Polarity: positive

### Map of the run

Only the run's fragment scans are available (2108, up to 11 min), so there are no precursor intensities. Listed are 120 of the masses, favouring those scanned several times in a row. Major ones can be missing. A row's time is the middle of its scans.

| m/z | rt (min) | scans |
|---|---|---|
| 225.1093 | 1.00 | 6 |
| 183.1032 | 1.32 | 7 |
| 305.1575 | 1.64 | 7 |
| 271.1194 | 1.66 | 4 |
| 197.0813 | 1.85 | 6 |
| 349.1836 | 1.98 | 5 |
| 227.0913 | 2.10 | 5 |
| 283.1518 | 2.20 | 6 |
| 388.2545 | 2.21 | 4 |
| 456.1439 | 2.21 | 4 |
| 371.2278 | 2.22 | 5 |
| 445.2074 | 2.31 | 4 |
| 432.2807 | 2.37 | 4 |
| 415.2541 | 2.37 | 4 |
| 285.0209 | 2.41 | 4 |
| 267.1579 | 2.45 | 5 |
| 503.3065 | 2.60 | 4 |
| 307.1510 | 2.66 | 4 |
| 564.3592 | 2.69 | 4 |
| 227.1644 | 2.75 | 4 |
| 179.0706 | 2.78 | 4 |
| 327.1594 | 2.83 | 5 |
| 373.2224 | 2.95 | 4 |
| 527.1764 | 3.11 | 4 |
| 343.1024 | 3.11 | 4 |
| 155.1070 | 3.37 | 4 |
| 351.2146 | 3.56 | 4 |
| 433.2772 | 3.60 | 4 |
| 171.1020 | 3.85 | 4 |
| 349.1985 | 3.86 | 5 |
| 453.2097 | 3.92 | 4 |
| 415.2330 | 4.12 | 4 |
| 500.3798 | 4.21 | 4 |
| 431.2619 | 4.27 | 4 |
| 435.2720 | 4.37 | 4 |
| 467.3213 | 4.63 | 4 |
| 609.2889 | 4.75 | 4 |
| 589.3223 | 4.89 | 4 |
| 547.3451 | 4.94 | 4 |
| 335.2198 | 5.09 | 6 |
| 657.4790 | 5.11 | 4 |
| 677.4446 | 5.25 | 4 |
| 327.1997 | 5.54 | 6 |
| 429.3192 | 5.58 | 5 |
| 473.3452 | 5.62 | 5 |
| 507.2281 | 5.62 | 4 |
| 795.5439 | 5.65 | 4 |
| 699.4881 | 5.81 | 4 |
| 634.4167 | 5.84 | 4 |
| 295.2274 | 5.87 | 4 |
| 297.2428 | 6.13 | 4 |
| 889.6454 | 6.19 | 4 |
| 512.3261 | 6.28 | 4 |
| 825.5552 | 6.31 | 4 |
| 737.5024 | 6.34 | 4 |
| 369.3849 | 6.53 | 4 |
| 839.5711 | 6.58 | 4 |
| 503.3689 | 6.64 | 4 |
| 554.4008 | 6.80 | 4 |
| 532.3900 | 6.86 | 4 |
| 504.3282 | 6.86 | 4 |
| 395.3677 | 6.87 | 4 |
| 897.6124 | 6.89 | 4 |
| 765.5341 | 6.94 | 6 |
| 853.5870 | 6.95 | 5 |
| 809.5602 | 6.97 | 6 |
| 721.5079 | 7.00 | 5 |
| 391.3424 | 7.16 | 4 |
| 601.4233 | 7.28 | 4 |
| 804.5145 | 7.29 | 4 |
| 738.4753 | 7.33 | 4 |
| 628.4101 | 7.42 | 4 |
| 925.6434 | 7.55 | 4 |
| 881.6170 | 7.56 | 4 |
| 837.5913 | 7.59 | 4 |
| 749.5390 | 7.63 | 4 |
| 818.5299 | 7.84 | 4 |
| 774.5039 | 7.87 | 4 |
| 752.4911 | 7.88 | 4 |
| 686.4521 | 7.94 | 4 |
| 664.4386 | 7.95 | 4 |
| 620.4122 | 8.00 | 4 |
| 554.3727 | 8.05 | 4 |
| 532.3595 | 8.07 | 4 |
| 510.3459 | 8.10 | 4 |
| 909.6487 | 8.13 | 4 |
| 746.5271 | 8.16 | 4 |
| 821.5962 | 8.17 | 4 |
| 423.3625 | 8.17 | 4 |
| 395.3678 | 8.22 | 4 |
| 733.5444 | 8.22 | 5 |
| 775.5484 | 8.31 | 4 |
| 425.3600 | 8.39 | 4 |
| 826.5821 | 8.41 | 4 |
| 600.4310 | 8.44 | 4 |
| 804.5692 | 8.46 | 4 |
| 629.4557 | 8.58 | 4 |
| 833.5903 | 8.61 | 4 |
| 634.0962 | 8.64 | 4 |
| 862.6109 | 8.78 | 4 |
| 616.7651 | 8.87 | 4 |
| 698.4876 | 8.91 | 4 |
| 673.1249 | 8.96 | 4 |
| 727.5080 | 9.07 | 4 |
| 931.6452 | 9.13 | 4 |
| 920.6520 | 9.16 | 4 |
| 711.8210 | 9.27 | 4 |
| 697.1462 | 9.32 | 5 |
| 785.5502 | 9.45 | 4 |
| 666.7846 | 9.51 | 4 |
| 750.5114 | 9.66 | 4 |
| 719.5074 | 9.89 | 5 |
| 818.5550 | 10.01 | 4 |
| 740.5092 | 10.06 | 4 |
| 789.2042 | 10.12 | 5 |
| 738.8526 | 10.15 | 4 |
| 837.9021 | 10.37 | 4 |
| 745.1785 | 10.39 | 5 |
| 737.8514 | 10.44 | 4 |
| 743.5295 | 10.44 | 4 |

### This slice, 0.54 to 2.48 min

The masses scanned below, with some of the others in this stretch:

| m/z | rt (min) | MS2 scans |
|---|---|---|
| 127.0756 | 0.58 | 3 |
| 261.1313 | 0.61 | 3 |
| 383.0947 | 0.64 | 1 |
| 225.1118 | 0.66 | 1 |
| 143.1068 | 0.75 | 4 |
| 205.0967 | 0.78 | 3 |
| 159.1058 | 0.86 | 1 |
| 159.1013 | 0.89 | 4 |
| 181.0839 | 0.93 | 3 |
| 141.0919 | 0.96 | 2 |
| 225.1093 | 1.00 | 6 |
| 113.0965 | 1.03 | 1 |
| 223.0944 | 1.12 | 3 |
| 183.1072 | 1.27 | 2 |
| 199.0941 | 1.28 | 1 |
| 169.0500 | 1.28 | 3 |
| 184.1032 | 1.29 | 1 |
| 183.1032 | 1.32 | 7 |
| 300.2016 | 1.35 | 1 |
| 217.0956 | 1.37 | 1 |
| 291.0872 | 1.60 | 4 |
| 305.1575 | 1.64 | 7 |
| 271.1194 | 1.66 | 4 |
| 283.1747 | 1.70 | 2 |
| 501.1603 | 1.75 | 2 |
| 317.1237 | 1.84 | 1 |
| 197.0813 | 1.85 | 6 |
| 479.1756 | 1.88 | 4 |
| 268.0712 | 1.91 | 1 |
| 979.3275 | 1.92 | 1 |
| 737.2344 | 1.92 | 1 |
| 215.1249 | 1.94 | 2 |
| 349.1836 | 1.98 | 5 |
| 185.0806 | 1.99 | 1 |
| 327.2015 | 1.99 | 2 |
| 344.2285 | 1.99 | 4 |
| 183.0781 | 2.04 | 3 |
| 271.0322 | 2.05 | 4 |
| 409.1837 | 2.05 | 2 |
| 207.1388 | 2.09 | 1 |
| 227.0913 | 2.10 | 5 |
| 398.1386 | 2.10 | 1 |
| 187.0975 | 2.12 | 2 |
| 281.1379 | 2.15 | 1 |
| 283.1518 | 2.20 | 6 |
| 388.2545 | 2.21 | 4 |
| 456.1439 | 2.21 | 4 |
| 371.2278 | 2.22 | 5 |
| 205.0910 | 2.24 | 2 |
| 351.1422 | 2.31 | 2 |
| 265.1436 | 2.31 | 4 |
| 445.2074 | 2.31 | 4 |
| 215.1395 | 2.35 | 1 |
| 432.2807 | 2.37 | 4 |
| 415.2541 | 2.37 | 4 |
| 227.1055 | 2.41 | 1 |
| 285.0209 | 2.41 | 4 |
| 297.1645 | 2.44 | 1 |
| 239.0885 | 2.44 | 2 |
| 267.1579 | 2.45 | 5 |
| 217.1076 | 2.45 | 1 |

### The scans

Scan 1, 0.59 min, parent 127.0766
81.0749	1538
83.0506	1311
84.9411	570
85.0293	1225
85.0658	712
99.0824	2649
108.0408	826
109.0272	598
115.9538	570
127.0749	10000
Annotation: Losses from the precursor: CO to 99.0824, C2H2O to 85.0658, C3H6 to 85.0293.

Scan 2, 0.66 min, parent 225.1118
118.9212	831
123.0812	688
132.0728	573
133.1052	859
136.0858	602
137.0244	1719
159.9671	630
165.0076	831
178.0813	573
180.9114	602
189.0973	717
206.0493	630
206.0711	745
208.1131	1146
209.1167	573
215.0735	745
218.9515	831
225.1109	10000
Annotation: Ion formula probably C12H17O4+. This scan alone may not settle the call.

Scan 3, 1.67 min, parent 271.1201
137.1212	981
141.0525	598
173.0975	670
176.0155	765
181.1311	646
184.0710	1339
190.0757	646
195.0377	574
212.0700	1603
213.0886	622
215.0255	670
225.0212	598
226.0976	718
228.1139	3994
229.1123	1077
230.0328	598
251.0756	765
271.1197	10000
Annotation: Losses from the precursor: HNCO to 228.1139, CH3NO to 226.0976.

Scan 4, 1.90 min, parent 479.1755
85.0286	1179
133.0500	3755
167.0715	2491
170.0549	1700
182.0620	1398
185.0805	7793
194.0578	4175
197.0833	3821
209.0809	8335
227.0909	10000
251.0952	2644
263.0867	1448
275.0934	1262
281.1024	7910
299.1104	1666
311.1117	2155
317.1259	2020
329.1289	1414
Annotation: [M+H]+ of C20H30O13; probably Kelampayoside A, COc1cc(OC2OC(COC3OCC(O)(CO)C3O)C(O)C(O)C2O)cc(OC)c1OC or a near isomer. Estimated probability 0.87. Class: Organooxygen compounds.
Fragment ions:
m/z 85.0286 C4H5O2+
m/z 133.0500 C5H9O4+
m/z 185.0805 C9H13O4+
m/z 194.0578 C10H10O4+•
m/z 209.0809 C11H13O4+
m/z 227.0909 C11H15O5+
m/z 281.1024 C14H17O6+
m/z 311.1117 C15H19O7+
Possible structures for C20H30O13 [M+H]+ (probability):
Kelampayoside A, COc1cc(OC2OC(COC3OCC(O)(CO)C3O)C(O)C(O)C2O)cc(OC)c1OC (24%)
COc1cc(OC2OC(COC3OCC(O)C(O)C3O)C(O)C(O)C2O)cc(OC)c1OC (3%)
something else (73%)

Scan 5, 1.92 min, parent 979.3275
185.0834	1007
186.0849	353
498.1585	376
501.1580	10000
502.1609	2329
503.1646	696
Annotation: Appears at about the same time as scan 4, and the two masses fit one molecule, C20H30O13, as [M+H]+ there and [2M+Na]+ here. So this ion is probably C40H60NaO26+.

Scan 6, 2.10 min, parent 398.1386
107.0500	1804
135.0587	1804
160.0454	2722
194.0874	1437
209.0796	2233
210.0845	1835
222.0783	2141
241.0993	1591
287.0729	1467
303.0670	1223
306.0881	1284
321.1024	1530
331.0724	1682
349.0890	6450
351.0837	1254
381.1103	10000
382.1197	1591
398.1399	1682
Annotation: Ion formula probably C17H24N3O6S+. This scan alone may not settle the call. Estimated probability 0.89.
Fragment ions:
m/z 135.0587 C4H11N2OS+
m/z 194.0874 C10H14N2S+•
m/z 209.0796 C11H13O4+
m/z 241.0993 C11H17N2O2S+
m/z 287.0729 C16H15O3S+
m/z 303.0670 C16H15O4S+
m/z 306.0881 C11H18N2O6S+•
m/z 321.1024 C16H19NO4S+•
m/z 381.1103 C17H21N2O6S+ loss of NH3
m/z 382.1197 C17H22N2O6S+•
m/z 398.1399 C17H24N3O6S+ (precursor)

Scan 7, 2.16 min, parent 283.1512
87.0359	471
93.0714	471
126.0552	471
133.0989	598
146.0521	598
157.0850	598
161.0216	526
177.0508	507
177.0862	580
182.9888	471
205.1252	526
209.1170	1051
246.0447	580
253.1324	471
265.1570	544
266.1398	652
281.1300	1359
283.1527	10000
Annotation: Ion formula probably C13H24NaO5+. This scan alone may not settle the call.

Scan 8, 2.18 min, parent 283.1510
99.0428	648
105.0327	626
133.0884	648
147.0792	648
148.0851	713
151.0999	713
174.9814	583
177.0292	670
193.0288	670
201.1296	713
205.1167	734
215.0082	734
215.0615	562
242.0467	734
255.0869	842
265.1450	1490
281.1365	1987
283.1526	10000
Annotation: Ion formula probably C13H24NaO5+. This scan alone may not settle the call.

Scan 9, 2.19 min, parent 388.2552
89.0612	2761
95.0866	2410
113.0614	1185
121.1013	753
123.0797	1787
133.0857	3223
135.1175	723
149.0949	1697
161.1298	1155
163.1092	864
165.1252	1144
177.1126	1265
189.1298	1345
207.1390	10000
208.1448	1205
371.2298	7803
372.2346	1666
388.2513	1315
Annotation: Ion formula probably C16H38NO9+. This scan alone may not settle the call.

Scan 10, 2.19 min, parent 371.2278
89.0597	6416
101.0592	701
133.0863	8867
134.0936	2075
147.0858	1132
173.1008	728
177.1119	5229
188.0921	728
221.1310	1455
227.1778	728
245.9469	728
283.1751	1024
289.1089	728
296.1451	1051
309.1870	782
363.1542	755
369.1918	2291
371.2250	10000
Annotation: Ion formula probably C16H35O9+. Estimated probability 0.58.
Fragment ions:
m/z 89.0597 C4H9O2+
m/z 101.0592 C5H9O2+
m/z 133.0863 C6H13O3+
m/z 177.1119 C8H17O4+
m/z 283.1751 C12H27O7+ loss of C4H8O2
m/z 371.2250 C16H35O9+ (precursor)

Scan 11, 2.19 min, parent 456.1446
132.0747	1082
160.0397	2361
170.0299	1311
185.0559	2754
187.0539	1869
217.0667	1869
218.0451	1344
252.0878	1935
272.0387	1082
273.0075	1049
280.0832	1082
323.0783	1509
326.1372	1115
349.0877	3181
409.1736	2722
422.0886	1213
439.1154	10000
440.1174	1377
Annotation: Likely formula C19H22N2O8S ([M+NH4]+, ion C19H26N3O8S+). This scan alone may not settle the call. Estimated probability 0.71.
Fragment ions:
m/z 160.0397 C9H6NO2+
m/z 170.0299 C3H8NO7+
m/z 185.0559 C7H9N2O4+
m/z 217.0667 C4H13N2O8+
m/z 218.0451 C11H8NO4+
m/z 272.0387 C10H10NO8+
m/z 323.0783 C12H19O8S+
m/z 439.1154 C19H23N2O8S+ loss of NH3

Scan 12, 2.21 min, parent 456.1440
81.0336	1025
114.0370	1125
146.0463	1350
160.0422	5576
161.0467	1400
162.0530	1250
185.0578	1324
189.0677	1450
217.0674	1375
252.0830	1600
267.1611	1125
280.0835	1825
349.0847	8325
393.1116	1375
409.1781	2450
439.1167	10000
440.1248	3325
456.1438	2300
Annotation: Likely formula C19H22N2O8S ([M+NH4]+, ion C19H26N3O8S+). This scan alone may not settle the call. Estimated probability 0.72.
Fragment ions:
m/z 81.0336 C5H5O+
m/z 114.0370 C5H8NS+
m/z 146.0463 C8H6N2O+•
m/z 160.0422 C6H10NO2S+
m/z 217.0674 C13H13OS+
m/z 267.1611 C18H21NO+•
m/z 349.0847 C16H17N2O5S+
m/z 393.1116 C18H21N2O6S+ loss of CH5NO2
m/z 439.1167 C19H23N2O8S+ loss of NH3
m/z 440.1248 C19H24N2O8S+•
m/z 456.1438 C19H26N3O8S+ (precursor)

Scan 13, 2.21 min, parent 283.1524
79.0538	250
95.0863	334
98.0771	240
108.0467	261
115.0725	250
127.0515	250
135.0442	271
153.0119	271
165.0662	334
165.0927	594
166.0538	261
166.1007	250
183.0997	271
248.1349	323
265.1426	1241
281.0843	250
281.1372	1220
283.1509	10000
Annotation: Ion formula probably C13H24NaO5+. This scan alone may not settle the call.

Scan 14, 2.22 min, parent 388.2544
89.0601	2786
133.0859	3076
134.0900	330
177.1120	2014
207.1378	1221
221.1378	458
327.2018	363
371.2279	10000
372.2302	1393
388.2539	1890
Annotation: [M+NH4]+ of C16H34O9, probably Octaethylene glycol, OCCOCCOCCOCCOCCOCCOCCOCCO. Estimated probability 0.87. Class: Organooxygen compounds.
Fragment ions:
m/z 89.0601 C4H9O2+ (piece *CCOCCO)
m/z 133.0859 C6H13O3+ (piece *CCOCCOCCO)
m/z 177.1120 C8H17O4+ (piece *CCOCCOCCOCCO)
m/z 207.1378 C13H19O2+
m/z 371.2279 C16H35O9+ loss of NH3
m/z 388.2539 C16H38NO9+ (precursor)
Possible structures for C16H34O9 [M+NH4]+ (probability):
Octaethylene glycol, OCCOCCOCCOCCOCCOCCOCCOCCO (87%)
something else (13%)

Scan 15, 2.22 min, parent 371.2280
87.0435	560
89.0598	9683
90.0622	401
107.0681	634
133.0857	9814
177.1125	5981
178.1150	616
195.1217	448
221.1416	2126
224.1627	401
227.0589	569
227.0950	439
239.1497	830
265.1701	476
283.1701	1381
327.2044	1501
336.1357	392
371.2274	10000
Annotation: Elutes with scan 14, and together they fit one molecule, C16H34O9, as [M+NH4]+ there and [M+H]+ here. That would make the ion C16H35O9+.
Fragment ions:
m/z 87.0435 C4H7O2+
m/z 89.0598 C4H9O2+
m/z 133.0857 C6H13O3+
m/z 177.1125 C8H17O4+
m/z 195.1217 C8H19O5+
m/z 371.2274 C16H35O9+ (precursor)

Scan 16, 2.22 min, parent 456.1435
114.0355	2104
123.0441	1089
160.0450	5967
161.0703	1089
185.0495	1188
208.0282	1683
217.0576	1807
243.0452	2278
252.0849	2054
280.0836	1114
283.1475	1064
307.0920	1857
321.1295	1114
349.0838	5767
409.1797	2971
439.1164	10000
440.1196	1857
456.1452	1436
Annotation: Likely formula C19H22N2O8S ([M+NH4]+, ion C19H26N3O8S+). This scan alone may not settle the call. Estimated probability 0.72.
Fragment ions:
m/z 123.0441 C7H7O2+
m/z 161.0703 C9H9N2O+
m/z 185.0495 C8H11NO2S+•
m/z 217.0576 C8H11NO6+•
m/z 243.0452 C12H9N3OS+•
m/z 283.1475 C14H23N2O2S+
m/z 307.0920 C14H15N2O6+
m/z 321.1295 C12H21N2O8+
m/z 349.0838 C16H17N2O5S+
m/z 439.1164 C19H23N2O8S+ loss of NH3
m/z 456.1452 C19H26N3O8S+ (precursor)

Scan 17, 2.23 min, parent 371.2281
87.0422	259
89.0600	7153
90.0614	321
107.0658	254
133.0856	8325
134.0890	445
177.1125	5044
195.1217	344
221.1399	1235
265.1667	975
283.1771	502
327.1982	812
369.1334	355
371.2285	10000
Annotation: Elutes with scan 14, and together they fit one molecule, C16H34O9, as [M+NH4]+ there and [M+H]+ here. The ion is then C16H35O9+.
Fragment ions:
m/z 89.0600 C4H9O2+
m/z 133.0856 C6H13O3+
m/z 177.1125 C8H17O4+
m/z 195.1217 C8H19O5+

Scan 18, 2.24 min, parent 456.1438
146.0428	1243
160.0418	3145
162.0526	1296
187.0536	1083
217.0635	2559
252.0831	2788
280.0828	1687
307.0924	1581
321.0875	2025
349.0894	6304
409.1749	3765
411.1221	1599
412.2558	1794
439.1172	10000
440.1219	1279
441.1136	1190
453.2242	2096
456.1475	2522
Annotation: Likely formula C19H22N2O8S ([M+NH4]+, ion C19H26N3O8S+). Estimated probability 0.74.
Fragment ions:
m/z 160.0418 C6H10NO2S+
m/z 280.0828 C16H12N2O3+•
m/z 307.0924 C14H15N2O6+
m/z 321.0875 C18H13N2O4+
m/z 349.0894 C15H15N3O7+•
m/z 411.1221 C18H23N2O7S+ loss of CH3NO
m/z 439.1172 C19H23N2O8S+ loss of NH3
m/z 456.1475 C19H26N3O8S+ (precursor)

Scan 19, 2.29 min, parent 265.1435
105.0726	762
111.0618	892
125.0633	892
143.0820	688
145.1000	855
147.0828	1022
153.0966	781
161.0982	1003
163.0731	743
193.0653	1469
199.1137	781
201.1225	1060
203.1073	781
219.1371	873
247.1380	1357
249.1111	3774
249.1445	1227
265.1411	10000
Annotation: Losses from the precursor: CH2O2 to 219.1371.

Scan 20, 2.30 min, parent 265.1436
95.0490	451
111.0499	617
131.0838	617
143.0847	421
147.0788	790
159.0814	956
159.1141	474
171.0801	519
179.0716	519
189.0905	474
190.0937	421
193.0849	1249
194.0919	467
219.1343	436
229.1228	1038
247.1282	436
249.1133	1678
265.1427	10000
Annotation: Ion formula C15H21O4+; adduct and structure open.

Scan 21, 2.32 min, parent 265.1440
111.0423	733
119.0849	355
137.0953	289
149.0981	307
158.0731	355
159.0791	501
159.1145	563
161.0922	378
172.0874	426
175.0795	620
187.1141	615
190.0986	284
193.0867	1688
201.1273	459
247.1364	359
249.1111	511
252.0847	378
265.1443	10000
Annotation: Ion formula probably C15H21O4+.

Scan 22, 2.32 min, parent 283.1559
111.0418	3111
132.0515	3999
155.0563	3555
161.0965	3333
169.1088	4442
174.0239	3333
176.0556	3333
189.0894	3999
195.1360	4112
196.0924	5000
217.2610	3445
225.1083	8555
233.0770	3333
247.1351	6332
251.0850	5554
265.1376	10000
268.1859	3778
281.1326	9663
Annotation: Losses from the precursor: 2 H2O to 247.1351.

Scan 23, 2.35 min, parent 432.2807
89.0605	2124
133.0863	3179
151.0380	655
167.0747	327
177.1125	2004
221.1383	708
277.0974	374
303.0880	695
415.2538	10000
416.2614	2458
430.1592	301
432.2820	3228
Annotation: Ion formula probably C18H42NO10+. Another ion of the same compound would help confirm this. Estimated probability 0.87.
Fragment ions:
m/z 89.0605 C4H9O2+
m/z 133.0863 C6H13O3+
m/z 151.0380 C8H7O3+
m/z 177.1125 C8H17O4+
m/z 221.1383 C10H21O5+
m/z 415.2538 C18H39O10+ loss of NH3
m/z 432.2820 C18H42NO10+ (precursor)

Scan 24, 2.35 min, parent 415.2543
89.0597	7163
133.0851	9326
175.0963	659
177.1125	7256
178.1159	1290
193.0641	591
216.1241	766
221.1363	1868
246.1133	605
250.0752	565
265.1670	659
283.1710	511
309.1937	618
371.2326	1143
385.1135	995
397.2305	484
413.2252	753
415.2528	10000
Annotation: [M+H]+ of C18H38O10, probably Nonaethylene glycol, OCCOCCOCCOCCOCCOCCOCCOCCOCCO. This scan alone may not settle the call. Estimated probability 0.77.
Fragment ions:
m/z 89.0597 C4H9O2+ (piece *CCOCCO)
m/z 133.0851 C6H13O3+ (piece *CCOCCOCCO)
m/z 175.0963 C8H15O4+
m/z 177.1125 C8H17O4+ (piece *CCOCCOCCOCCO)
m/z 415.2528 C18H39O10+ (precursor)
Possible structures for C18H38O10 [M+H]+ (probability):
Nonaethylene glycol, OCCOCCOCCOCCOCCOCCOCCOCCOCCO (77%)
OCCOCCOCCOCC(COCCO)COCCOCCOCCO (3%)
something else (20%)

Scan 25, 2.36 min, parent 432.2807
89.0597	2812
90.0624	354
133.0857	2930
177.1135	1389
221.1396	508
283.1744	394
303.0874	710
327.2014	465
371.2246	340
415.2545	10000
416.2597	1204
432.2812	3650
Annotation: Appears at about the same time as scan 24, and together they fit one molecule, C18H38O10, as [M+H]+ there and [M+NH4]+ here. [M+NH4]+ of C18H38O10, probably Nonaethylene glycol, OCCOCCOCCOCCOCCOCCOCCOCCOCCO. Estimated probability 0.87. Class: Organooxygen compounds.
Fragment ions:
m/z 89.0597 C4H9O2+ (piece *CCOCCO)
m/z 133.0857 C6H13O3+ (piece *CCOCCOCCO)
m/z 177.1135 C11H15NO+•
m/z 327.2014 C14H31O8+ (piece *OCCOCCOCCOCCOCCOCCOCCO)
m/z 415.2545 C18H39O10+ loss of NH3
m/z 432.2812 C18H42NO10+ (precursor)
Possible structures for C18H38O10 [M+NH4]+ (probability):
Nonaethylene glycol, OCCOCCOCCOCCOCCOCCOCCOCCOCCO (87%)
something else (13%)

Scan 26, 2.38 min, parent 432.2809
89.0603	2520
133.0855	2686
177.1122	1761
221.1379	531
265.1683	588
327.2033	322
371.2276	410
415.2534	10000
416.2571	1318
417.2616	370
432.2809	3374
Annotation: Elutes with scan 24, and together they fit one molecule, C18H38O10, as [M+H]+ there and [M+NH4]+ here. [M+NH4]+ of C18H38O10, probably Nonaethylene glycol, OCCOCCOCCOCCOCCOCCOCCOCCOCCO. Estimated probability 0.87. Class: Organooxygen compounds.
Fragment ions:
m/z 89.0603 C4H9O2+ (piece *CCOCCO)
m/z 133.0855 C6H13O3+ (piece *CCOCCOCCO)
m/z 177.1122 C8H17O4+ (piece *CCOCCOCCOCCO)
m/z 221.1379 C10H21O5+ (piece *CCOCCOCCOCCOCCO)
m/z 371.2276 C16H35O9+ (piece *OCCOCCOCCOCCOCCOCCOCCOCCO)
m/z 415.2534 C18H39O10+ loss of NH3
m/z 432.2809 C18H42NO10+ (precursor)
Possible structures for C18H38O10 [M+NH4]+ (probability):
Nonaethylene glycol, OCCOCCOCCOCCOCCOCCOCCOCCOCCO (87%)
something else (13%)

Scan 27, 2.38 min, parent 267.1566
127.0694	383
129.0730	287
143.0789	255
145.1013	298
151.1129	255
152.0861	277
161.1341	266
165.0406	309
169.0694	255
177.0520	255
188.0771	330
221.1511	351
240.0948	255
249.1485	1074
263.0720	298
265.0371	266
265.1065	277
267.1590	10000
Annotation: Losses from the precursor: CH2O2 to 221.1511. Small ions: 165.0406 C6H5N4O2+.

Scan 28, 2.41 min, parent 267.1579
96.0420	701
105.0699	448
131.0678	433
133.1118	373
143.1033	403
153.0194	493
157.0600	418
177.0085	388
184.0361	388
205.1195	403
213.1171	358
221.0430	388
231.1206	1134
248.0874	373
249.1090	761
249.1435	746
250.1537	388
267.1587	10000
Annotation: Ion formula probably C15H23O4+. This scan alone may not settle the call.

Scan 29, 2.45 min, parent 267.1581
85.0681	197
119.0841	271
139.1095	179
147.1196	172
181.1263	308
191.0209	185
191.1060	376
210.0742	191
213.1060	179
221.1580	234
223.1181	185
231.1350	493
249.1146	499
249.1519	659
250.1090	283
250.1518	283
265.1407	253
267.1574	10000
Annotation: Ion formula probably C13H24NaO4+. This scan alone may not settle the call.

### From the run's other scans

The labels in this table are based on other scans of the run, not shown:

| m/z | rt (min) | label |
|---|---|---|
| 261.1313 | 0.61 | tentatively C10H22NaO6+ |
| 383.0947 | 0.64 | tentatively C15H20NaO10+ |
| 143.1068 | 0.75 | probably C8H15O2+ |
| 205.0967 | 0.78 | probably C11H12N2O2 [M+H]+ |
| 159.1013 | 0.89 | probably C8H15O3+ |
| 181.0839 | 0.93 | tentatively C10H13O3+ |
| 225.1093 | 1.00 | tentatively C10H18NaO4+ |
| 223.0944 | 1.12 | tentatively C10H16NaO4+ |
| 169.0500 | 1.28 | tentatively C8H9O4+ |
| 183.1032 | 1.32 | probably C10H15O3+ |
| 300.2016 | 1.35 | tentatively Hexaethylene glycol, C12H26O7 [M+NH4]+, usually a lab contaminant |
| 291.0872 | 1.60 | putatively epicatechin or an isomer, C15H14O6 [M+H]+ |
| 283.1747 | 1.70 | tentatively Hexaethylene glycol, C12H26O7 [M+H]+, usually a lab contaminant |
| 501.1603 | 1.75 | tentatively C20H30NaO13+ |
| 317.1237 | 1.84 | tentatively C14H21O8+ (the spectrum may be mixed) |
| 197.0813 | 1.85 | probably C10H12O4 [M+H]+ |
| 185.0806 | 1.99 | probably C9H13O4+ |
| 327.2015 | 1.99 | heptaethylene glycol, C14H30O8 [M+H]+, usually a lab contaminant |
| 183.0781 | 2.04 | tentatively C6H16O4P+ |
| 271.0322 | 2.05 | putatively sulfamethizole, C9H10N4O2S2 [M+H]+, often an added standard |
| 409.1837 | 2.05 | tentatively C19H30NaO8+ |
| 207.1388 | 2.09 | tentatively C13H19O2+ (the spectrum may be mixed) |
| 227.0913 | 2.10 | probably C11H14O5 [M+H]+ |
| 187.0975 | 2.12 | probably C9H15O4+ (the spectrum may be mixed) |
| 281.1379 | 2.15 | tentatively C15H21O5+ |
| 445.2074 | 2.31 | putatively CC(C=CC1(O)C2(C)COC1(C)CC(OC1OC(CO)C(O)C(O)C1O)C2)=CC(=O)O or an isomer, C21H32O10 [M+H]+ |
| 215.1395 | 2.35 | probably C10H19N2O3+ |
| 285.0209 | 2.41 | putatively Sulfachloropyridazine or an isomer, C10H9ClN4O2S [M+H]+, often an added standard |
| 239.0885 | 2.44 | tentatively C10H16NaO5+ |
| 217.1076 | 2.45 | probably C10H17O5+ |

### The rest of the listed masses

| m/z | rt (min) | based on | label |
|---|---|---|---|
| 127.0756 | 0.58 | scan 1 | unknown |
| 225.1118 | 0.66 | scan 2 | tentatively C12H17O4+ |
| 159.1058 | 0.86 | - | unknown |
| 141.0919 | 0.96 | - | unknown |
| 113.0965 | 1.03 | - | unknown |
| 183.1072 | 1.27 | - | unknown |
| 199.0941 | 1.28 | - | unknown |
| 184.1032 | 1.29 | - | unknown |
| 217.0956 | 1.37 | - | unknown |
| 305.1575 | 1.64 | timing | probably [M+Na]+ of the molecule that gives 283.1747 (tentatively Hexaethylene glycol), usually a lab contaminant |
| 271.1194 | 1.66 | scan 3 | unknown |
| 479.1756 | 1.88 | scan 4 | likely Kelampayoside A or an isomer, C20H30O13 [M+H]+ |
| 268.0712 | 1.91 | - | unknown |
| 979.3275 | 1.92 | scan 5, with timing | probably [2M+Na]+ of the molecule that gives 479.1756 (likely Kelampayoside A or an isomer) |
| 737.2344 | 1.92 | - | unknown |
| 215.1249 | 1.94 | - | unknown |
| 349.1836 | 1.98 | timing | probably [M+Na]+ of the molecule that gives 327.2015 (heptaethylene glycol), usually a lab contaminant |
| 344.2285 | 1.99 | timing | probably [M+NH4]+ of the molecule that gives 327.2015 (heptaethylene glycol), usually a lab contaminant |
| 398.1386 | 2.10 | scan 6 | tentatively C17H24N3O6S+ |
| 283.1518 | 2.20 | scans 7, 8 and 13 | tentatively C13H24NaO5+ |
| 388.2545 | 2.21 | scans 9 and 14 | likely Octaethylene glycol, C16H34O9 [M+NH4]+, usually a lab contaminant |
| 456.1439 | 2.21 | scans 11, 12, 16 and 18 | probably C19H22N2O8S [M+NH4]+ |
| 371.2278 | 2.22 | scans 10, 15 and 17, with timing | probably [M+H]+ of the molecule that gives 388.2545 (likely Octaethylene glycol), usually a lab contaminant |
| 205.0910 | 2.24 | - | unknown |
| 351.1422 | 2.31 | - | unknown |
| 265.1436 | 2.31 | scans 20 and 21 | probably C15H21O4+ |
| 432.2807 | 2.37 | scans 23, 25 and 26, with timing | probably [M+NH4]+ of the molecule that gives 415.2541 (likely Nonaethylene glycol), usually a lab contaminant |
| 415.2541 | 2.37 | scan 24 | likely Nonaethylene glycol, C18H38O10 [M+H]+, usually a lab contaminant |
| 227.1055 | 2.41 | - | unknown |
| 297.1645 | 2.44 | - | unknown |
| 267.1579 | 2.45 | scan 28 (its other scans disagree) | tentatively C15H23O4+ |

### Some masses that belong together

- At 1.70 min, 2 masses probably come from one molecule, tentatively Hexaethylene glycol (C12H26O7), usually a lab contaminant: 283.1747 [M+H]+ and 305.1575 [M+Na]+.
- At 1.88 min, 2 masses probably come from one molecule, likely Kelampayoside A or an isomer (C20H30O13): 479.1756 [M+H]+ and 979.3275 [2M+Na]+.
- At 1.99 min, 3 masses probably come from one molecule, heptaethylene glycol (C14H30O8), usually a lab contaminant: 327.2015 [M+H]+, 349.1836 [M+Na]+ and 344.2285 [M+NH4]+.
- At 2.21 min, 2 masses probably come from one molecule, likely Octaethylene glycol (C16H34O9), usually a lab contaminant: 388.2545 [M+NH4]+ and 371.2278 [M+H]+.
- At 2.37 min, 2 masses probably come from one molecule, likely Nonaethylene glycol (C18H38O10), usually a lab contaminant: 415.2541 [M+H]+ and 432.2807 [M+NH4]+.